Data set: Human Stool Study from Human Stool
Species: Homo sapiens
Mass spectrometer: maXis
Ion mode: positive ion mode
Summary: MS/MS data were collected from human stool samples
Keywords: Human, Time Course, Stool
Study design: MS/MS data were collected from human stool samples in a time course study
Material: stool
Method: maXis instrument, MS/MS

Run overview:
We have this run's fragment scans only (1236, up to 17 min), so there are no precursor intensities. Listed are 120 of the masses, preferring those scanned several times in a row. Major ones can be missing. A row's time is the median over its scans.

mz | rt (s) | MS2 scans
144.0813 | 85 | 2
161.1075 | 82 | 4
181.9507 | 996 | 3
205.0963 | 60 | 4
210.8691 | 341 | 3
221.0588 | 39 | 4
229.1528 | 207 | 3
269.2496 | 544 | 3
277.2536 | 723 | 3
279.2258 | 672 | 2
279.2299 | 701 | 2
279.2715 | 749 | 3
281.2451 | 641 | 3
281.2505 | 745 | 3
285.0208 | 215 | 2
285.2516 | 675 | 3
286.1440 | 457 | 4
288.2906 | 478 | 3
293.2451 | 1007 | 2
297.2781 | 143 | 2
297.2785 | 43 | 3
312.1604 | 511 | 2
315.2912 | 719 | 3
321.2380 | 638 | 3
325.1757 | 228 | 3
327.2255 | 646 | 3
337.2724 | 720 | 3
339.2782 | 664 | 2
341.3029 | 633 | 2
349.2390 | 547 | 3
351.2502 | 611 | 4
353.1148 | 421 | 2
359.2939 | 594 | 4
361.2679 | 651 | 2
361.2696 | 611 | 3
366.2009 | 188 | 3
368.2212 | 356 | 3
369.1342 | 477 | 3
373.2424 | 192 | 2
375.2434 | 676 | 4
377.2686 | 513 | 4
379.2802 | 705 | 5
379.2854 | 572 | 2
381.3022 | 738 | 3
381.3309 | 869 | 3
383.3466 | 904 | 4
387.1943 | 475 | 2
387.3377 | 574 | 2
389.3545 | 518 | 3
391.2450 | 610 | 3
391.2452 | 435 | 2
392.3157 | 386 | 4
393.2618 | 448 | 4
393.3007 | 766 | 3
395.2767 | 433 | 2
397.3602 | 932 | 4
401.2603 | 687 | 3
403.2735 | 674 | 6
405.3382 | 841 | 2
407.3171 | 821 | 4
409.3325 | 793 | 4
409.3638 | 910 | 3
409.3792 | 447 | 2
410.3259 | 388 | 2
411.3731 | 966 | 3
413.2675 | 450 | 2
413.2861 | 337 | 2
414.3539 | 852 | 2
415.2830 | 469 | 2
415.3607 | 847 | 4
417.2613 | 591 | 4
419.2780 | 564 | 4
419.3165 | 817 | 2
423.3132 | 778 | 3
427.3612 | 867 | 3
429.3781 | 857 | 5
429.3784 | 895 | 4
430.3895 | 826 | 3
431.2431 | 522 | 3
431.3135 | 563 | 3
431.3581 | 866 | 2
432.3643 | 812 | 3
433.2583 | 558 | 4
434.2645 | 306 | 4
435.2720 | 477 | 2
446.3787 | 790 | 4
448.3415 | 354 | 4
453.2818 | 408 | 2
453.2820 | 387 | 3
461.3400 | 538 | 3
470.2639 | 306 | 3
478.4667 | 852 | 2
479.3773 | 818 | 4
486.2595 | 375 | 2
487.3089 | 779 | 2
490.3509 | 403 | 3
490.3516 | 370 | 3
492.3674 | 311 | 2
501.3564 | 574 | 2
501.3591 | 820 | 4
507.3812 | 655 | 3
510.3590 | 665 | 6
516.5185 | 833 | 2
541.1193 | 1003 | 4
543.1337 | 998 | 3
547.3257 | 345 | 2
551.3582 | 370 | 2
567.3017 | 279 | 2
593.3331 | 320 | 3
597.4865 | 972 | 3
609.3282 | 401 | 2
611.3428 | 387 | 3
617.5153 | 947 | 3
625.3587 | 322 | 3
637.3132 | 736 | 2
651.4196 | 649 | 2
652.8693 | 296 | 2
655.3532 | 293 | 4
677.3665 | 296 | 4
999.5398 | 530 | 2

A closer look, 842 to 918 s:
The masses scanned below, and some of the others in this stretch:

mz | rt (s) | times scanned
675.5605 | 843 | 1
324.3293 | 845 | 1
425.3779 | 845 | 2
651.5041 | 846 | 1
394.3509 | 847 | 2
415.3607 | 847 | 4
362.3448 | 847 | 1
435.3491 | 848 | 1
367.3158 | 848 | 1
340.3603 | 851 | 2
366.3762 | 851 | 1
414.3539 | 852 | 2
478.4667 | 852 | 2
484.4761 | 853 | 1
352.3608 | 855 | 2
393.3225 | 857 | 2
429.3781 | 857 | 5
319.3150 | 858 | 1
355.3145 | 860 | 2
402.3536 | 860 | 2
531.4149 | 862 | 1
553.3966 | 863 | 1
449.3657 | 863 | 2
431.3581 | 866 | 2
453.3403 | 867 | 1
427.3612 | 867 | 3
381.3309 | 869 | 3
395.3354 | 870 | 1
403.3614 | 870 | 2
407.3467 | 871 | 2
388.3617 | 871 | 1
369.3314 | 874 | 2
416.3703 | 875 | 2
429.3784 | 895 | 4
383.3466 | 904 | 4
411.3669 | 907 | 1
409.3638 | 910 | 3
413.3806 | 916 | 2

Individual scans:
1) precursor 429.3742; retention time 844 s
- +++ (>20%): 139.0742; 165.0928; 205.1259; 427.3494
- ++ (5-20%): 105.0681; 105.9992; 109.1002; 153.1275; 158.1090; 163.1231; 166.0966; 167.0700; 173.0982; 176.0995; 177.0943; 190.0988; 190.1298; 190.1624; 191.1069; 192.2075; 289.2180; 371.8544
Ion formula probably C29H49O2+. Some main peaks are unassigned, so the spectrum may be mixed.

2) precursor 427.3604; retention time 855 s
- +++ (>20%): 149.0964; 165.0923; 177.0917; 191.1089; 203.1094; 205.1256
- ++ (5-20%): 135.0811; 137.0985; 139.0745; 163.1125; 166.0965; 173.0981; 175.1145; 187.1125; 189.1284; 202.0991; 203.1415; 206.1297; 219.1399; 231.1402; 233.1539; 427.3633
Composition C29H47O2+; not identified further.
Annotated peaks:
- 135.0811: C9H11O+
- 137.0985: C9H13O+
- 139.0745: C8H11O2+
- 149.0964: C10H13O+
- 163.1125: C11H15O+
- 165.0923: C10H13O2+
- 173.0981: C12H13O+
- 177.0917: C11H13O2+
- 187.1125: C13H15O+
- 189.1284: C13H17O+
- 191.1089: C12H15O2+
- 203.1094: C13H15O2+
- 203.1415: C14H19O+
- 219.1399: C14H19O2+
- 231.1402: C15H19O2+
- 233.1539: C15H21O2+
- 427.3633: precursor
Structure candidates for C29H46O2 [M+H]+, most likely first:
- CC(C)=CCCC(C)=CCCC(C)CCCC1(C)CCc2c(C)c(O)c(C)c(C)c2O1 0.29
- not listed 0.71

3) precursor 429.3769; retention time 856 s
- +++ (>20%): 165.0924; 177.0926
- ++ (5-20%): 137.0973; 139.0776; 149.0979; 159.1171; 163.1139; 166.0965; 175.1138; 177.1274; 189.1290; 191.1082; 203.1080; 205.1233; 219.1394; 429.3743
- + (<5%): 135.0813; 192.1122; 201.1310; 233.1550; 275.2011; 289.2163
Composition C29H49O2+; not identified further. A better scan would help confirm this.
Annotated peaks:
- 135.0813: C9H11O+
- 137.0973: C9H13O+
- 139.0776: C8H11O2+
- 149.0979: C10H13O+
- 159.1171: C12H15+
- 163.1139: C11H15O+
- 165.0924: C10H13O2+
- 175.1138: C12H15O+
- 177.0926: C11H13O2+
- 177.1274: C12H17O+
- 189.1290: C13H17O+
- 191.1082: C12H15O2+
- 203.1080: C13H15O2+
- 205.1233: C13H17O2+
- 219.1394: C14H19O2+
- 233.1550: C15H21O2+
- 275.2011: C18H27O2+
- 289.2163: C19H29O2+
- 429.3743: precursor

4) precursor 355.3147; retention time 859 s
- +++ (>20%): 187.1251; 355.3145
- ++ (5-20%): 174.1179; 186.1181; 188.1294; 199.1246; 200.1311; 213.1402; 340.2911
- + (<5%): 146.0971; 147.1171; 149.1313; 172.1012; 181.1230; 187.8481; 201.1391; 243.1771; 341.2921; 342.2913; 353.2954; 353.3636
Ion formula probably C24H39N2+.
Annotated peaks:
- 187.1251: C12H15N2+
- 199.1246: C13H15N2+
- 213.1402: C14H17N2+
- 355.3145: precursor

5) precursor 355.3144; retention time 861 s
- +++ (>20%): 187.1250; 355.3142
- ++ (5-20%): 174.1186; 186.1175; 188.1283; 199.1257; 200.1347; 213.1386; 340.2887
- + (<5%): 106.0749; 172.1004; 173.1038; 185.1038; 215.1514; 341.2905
Ion formula probably C24H39N2+.
Annotated peaks:
- 187.1250: C12H15N2+
- 199.1257: C13H15N2+
- 213.1386: C14H17N2+
- 355.3142: precursor

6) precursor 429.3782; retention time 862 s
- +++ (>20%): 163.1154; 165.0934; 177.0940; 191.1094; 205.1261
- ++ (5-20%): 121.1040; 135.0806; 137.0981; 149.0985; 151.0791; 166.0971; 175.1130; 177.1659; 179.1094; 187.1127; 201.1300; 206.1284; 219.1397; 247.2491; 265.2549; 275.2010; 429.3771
Composition C29H49O2+; not identified further. A better scan would help confirm this.
Annotated peaks:
- 135.0806: C9H11O+
- 137.0981: C9H13O+
- 149.0985: C10H13O+
- 165.0934: C10H13O2+
- 175.1130: C12H15O+
- 177.1659: C13H21+
- 179.1094: C11H15O2+
- 187.1127: C13H15O+
- 191.1094: C12H15O2+
- 201.1300: C14H17O+
- 219.1397: C14H19O2+
- 265.2549: C18H33O+
- 275.2010: C18H27O2+
- 429.3771: precursor

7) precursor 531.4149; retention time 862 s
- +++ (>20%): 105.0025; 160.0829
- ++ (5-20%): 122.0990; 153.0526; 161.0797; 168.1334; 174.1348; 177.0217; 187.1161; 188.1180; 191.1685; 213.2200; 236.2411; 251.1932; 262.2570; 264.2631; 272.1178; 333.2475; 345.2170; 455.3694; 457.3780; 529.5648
Ion C30H59O5S+, likely [M+H]+ of C30H58O5S; structure open. A better scan would help confirm this.
Annotated peaks:
- 105.0025: C3H5O2S+
- 161.0797: C7H13O4+
- 177.0217: C6H9O4S+
- 187.1161: C10H19OS+
- 213.2200: C14H29O+
- 333.2475: C18H37O3S+
- 455.3694: C27H51O5+
- 457.3780: C27H53O3S+
Structure candidates for C30H58O5S [M+H]+, most likely first:
- Didodecyl 3,3'-sulphinylbispropionate, CCCCCCCCCCCCOC(=O)CC[S+]([O-])CCC(=O)OCCCCCCCCCCCC 0.17
- CCCCCCCCCCCCOC(=O)CCSCCC(=O)OCCCCCCC(O)CCCCC 0.07
- CCCCCCCCCCCCOC(=O)CCSCC(O)C(=O)OCCCCCCCCCCCC 0.03
- not listed 0.73

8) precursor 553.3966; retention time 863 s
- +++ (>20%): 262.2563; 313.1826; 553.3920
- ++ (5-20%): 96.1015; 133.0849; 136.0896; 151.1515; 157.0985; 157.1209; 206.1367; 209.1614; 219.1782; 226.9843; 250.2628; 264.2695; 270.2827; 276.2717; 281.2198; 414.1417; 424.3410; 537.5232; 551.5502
Elutes with scan 7, and together they fit one molecule, C30H58O5S, as [M+H]+ there and [M+Na]+ here. That would make the ion C30H58NaO5S+.
Annotated peaks:
- 219.1782: C12H27OS+
- 553.3920: precursor
Structure candidates for C30H58O5S [M+Na]+, most likely first:
- Didodecyl 3,3'-sulphinylbispropionate, CCCCCCCCCCCCOC(=O)CC[S+]([O-])CCC(=O)OCCCCCCCCCCCC 0.24
- not listed 0.76

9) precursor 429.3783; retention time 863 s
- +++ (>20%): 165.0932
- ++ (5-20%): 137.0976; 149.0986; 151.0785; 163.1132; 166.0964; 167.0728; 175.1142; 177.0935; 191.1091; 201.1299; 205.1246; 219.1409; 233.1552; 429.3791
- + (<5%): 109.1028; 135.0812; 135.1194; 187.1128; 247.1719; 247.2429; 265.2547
Ion formula probably C29H49O2+. A better scan would help confirm this.
Annotated peaks:
- 109.1028: C8H13+
- 137.0976: C9H13O+
- 163.1132: C11H15O+
- 165.0932: C10H13O2+
- 175.1142: C12H15O+
- 177.0935: C11H13O2+
- 191.1091: C12H15O2+
- 201.1299: C14H17O+
- 205.1246: C13H17O2+
- 219.1409: C14H19O2+
- 233.1552: C15H21O2+
- 247.2429: C18H31+
- 429.3791: precursor

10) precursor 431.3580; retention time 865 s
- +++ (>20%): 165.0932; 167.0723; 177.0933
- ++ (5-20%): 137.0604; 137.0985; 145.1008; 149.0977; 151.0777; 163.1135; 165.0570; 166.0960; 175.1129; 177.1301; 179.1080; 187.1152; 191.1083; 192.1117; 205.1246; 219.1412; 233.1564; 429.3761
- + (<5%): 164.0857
Formula candidates: C28H47O3+, score 0.15. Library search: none.

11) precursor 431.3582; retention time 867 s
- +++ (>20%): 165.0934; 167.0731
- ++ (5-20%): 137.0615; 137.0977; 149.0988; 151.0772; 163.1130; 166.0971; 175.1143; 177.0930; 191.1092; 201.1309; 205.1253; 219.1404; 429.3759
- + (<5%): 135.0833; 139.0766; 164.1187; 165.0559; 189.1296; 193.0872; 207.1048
Formula candidates: C25H51O3S+, score 0.12. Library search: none.

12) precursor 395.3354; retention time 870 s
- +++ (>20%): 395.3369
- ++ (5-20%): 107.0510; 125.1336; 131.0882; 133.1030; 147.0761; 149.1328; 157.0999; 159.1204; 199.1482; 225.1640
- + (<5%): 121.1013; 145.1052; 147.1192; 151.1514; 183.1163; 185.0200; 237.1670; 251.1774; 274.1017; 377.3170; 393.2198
Fragments with one fitting formula: 125.1336 C9H17+. Formula candidates: C28H43O+, score 0.16. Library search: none.

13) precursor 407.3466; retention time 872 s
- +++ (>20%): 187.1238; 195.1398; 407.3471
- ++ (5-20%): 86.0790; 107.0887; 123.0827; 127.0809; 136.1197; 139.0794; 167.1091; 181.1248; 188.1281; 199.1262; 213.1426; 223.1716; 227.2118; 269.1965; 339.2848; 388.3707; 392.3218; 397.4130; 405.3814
Precursor loses C5H8 to 339.2848. Fragments with one fitting formula: 123.0827 C8H11O+. No confident formula. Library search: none.

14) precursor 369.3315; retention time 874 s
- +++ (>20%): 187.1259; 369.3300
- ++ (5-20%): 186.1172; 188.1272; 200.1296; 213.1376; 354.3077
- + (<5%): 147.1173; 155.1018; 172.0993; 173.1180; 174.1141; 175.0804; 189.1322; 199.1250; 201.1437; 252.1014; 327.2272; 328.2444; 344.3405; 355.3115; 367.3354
Ion formula probably C25H41N2+. A better scan would help confirm this.

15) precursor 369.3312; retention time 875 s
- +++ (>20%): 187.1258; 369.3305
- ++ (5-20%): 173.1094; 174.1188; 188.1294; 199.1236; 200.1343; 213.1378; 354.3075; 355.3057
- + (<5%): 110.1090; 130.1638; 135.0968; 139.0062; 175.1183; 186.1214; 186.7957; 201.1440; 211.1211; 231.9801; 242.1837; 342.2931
Ion formula probably C25H41N2+. A better scan would help confirm this.
Annotated peaks:
- 173.1094: C11H13N2+
- 187.1258: C12H15N2+
- 199.1236: C13H15N2+
- 213.1378: C14H17N2+
- 369.3305: precursor

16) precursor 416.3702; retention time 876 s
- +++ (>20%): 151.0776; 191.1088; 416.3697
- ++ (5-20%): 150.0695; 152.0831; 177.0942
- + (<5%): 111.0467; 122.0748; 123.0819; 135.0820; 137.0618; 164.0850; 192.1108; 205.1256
Formula candidates: C24H50NO4+, score 0.15. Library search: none.

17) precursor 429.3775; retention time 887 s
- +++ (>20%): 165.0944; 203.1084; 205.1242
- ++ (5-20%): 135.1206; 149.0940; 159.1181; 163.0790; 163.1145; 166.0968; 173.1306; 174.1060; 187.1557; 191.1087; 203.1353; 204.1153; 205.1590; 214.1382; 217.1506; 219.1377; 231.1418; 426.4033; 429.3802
Composition C29H49O2+; not identified further. Likely class: Prenol lipids. A better scan would help confirm this.
Annotated peaks:
- 159.1181: C12H15+
- 191.1087: C12H15O2+
- 203.1084: C13H15O2+
- 205.1242: C13H17O2+
- 205.1590: C14H21O+
- 219.1377: C14H19O2+

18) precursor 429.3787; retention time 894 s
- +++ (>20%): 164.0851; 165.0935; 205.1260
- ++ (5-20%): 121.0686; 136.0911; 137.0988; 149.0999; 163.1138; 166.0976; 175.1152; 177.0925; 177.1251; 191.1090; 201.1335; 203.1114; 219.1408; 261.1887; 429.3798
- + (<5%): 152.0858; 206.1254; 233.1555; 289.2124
Ion C29H49O2+, likely [M+H]+ of C29H48O2; structure open.
Annotated peaks:
- 163.1138: C11H15O+
- 165.0935: C10H13O2+
- 177.0925: C11H13O2+
- 191.1090: C12H15O2+
- 219.1408: C14H19O2+
- 233.1555: C15H21O2+
- 261.1887: C17H25O2+

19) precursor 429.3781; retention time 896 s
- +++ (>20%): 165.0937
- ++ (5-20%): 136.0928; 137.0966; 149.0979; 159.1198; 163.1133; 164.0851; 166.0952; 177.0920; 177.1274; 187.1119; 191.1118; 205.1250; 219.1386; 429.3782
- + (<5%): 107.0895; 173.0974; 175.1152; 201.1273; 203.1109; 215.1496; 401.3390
Ion C29H49O2+, likely [M+H]+ of C29H48O2; structure open. Some main peaks are unassigned, so the spectrum may be mixed.

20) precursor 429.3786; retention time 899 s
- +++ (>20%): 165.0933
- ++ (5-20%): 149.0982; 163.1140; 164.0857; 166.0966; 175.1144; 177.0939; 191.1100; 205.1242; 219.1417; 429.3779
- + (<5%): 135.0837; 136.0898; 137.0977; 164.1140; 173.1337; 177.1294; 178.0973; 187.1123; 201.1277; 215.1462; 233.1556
Ion C29H49O2+, likely [M+H]+ of C29H48O2; structure open. Likely class: Prenol lipids.
Annotated peaks:
- 137.0977: C9H13O+
- 149.0982: C10H13O+
- 163.1140: C11H15O+
- 165.0933: C10H13O2+
- 175.1144: C12H15O+
- 205.1242: C13H17O2+
- 429.3779: precursor

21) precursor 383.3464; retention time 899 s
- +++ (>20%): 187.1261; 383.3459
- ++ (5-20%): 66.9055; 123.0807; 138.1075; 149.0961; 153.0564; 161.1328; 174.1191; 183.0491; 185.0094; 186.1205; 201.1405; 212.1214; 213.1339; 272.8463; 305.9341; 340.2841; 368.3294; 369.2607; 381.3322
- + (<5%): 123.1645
Ion formula probably C26H43N2+. A better scan would help confirm this. Some main peaks are unassigned, so the spectrum may be mixed.

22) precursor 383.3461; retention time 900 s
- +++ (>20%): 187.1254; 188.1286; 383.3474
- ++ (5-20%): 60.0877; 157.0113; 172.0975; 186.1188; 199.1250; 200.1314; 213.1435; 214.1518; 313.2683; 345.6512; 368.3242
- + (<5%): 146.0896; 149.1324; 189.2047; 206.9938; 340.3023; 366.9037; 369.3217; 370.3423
Ion formula probably C26H43N2+. A better scan would help confirm this.
Annotated peaks:
- 149.1324: C11H17+
- 187.1254: C12H15N2+
- 199.1250: C13H15N2+
- 313.2683: C21H33N2+
- 340.3023: C24H38N+
- 383.3474: precursor

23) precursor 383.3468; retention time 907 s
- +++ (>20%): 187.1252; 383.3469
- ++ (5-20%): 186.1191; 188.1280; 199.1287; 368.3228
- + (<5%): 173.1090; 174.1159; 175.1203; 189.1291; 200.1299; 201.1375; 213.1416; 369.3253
Ion formula probably C26H43N2+.
Annotated peaks:
- 187.1252: C12H15N2+
- 213.1416: C14H17N2+
- 369.3253: C25H41N2+
- 383.3469: precursor

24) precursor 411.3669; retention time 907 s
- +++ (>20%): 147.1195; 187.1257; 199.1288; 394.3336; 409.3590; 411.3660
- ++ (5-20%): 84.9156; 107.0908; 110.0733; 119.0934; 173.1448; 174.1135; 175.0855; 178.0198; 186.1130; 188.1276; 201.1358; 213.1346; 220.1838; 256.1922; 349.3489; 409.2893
No confident formula. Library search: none.

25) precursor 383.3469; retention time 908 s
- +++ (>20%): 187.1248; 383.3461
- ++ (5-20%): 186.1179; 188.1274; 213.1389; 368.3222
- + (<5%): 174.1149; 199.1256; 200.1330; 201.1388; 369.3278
Ion formula probably C26H43N2+.
Annotated peaks:
- 187.1248: C12H15N2+
- 199.1256: C13H15N2+
- 213.1389: C14H17N2+
- 383.3461: precursor

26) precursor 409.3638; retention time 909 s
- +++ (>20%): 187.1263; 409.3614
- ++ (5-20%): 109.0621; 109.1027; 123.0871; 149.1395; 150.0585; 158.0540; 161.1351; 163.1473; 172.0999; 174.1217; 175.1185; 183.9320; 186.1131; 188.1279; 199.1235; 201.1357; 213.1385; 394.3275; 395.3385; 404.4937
Fragments with one fitting formula: 149.1395 C5H17N4O+, 109.1027 C8H13+. No confident formula. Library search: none.

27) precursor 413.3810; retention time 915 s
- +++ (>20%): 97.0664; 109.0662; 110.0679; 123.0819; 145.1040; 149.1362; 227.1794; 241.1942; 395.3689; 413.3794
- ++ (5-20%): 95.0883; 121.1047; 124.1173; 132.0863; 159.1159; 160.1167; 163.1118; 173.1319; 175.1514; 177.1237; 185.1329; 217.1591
Ion formula probably C29H49O+. A better scan would help confirm this.
Annotated peaks:
- 97.0664: C6H9O+
- 109.0662: C7H9O+
- 123.0819: C8H11O+
- 159.1159: C12H15+
- 163.1118: C11H15O+
- 173.1319: C13H17+
- 185.1329: C14H17+
- 217.1591: C15H21O+
- 227.1794: C17H23+
- 241.1942: C18H25+
- 395.3689: C29H47+
- 413.3794: precursor

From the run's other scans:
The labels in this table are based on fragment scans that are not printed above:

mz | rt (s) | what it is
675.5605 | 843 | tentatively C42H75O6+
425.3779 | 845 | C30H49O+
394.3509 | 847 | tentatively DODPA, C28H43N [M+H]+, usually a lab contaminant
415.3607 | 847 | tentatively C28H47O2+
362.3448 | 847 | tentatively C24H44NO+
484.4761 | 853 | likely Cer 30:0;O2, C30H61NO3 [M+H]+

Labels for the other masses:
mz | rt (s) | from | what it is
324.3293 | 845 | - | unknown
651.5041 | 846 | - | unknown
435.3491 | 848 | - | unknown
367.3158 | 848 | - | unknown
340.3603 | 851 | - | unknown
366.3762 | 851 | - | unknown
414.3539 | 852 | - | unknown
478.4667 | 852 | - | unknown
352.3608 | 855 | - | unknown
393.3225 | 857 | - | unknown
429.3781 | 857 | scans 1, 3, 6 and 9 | tentatively C29H49O2+ (the spectrum may be mixed)
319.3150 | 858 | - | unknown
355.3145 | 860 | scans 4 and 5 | tentatively C24H39N2+
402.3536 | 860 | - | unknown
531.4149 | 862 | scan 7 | probably C30H58O5S [M+H]+
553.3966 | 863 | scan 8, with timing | probably [M+Na]+ of the molecule that gives 531.4149 (C30H58O5S)
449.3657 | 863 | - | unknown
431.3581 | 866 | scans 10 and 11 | unknown
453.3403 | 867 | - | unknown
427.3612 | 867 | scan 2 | C29H47O2+
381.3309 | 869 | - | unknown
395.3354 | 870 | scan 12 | unknown
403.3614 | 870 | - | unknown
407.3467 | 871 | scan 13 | unknown
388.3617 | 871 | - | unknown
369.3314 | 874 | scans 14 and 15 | tentatively C25H41N2+
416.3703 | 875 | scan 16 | unknown
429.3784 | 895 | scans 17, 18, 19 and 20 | probably C29H48O2 [M+H]+
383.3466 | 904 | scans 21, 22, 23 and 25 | tentatively C26H43N2+ (the spectrum may be mixed)
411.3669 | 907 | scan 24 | unknown
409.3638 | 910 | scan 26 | unknown
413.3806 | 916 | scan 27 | tentatively C29H49O+

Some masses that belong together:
- At 862 s, 2 masses probably come from one molecule, C30H58O5S: 531.4149 [M+H]+ and 553.3966 [M+Na]+.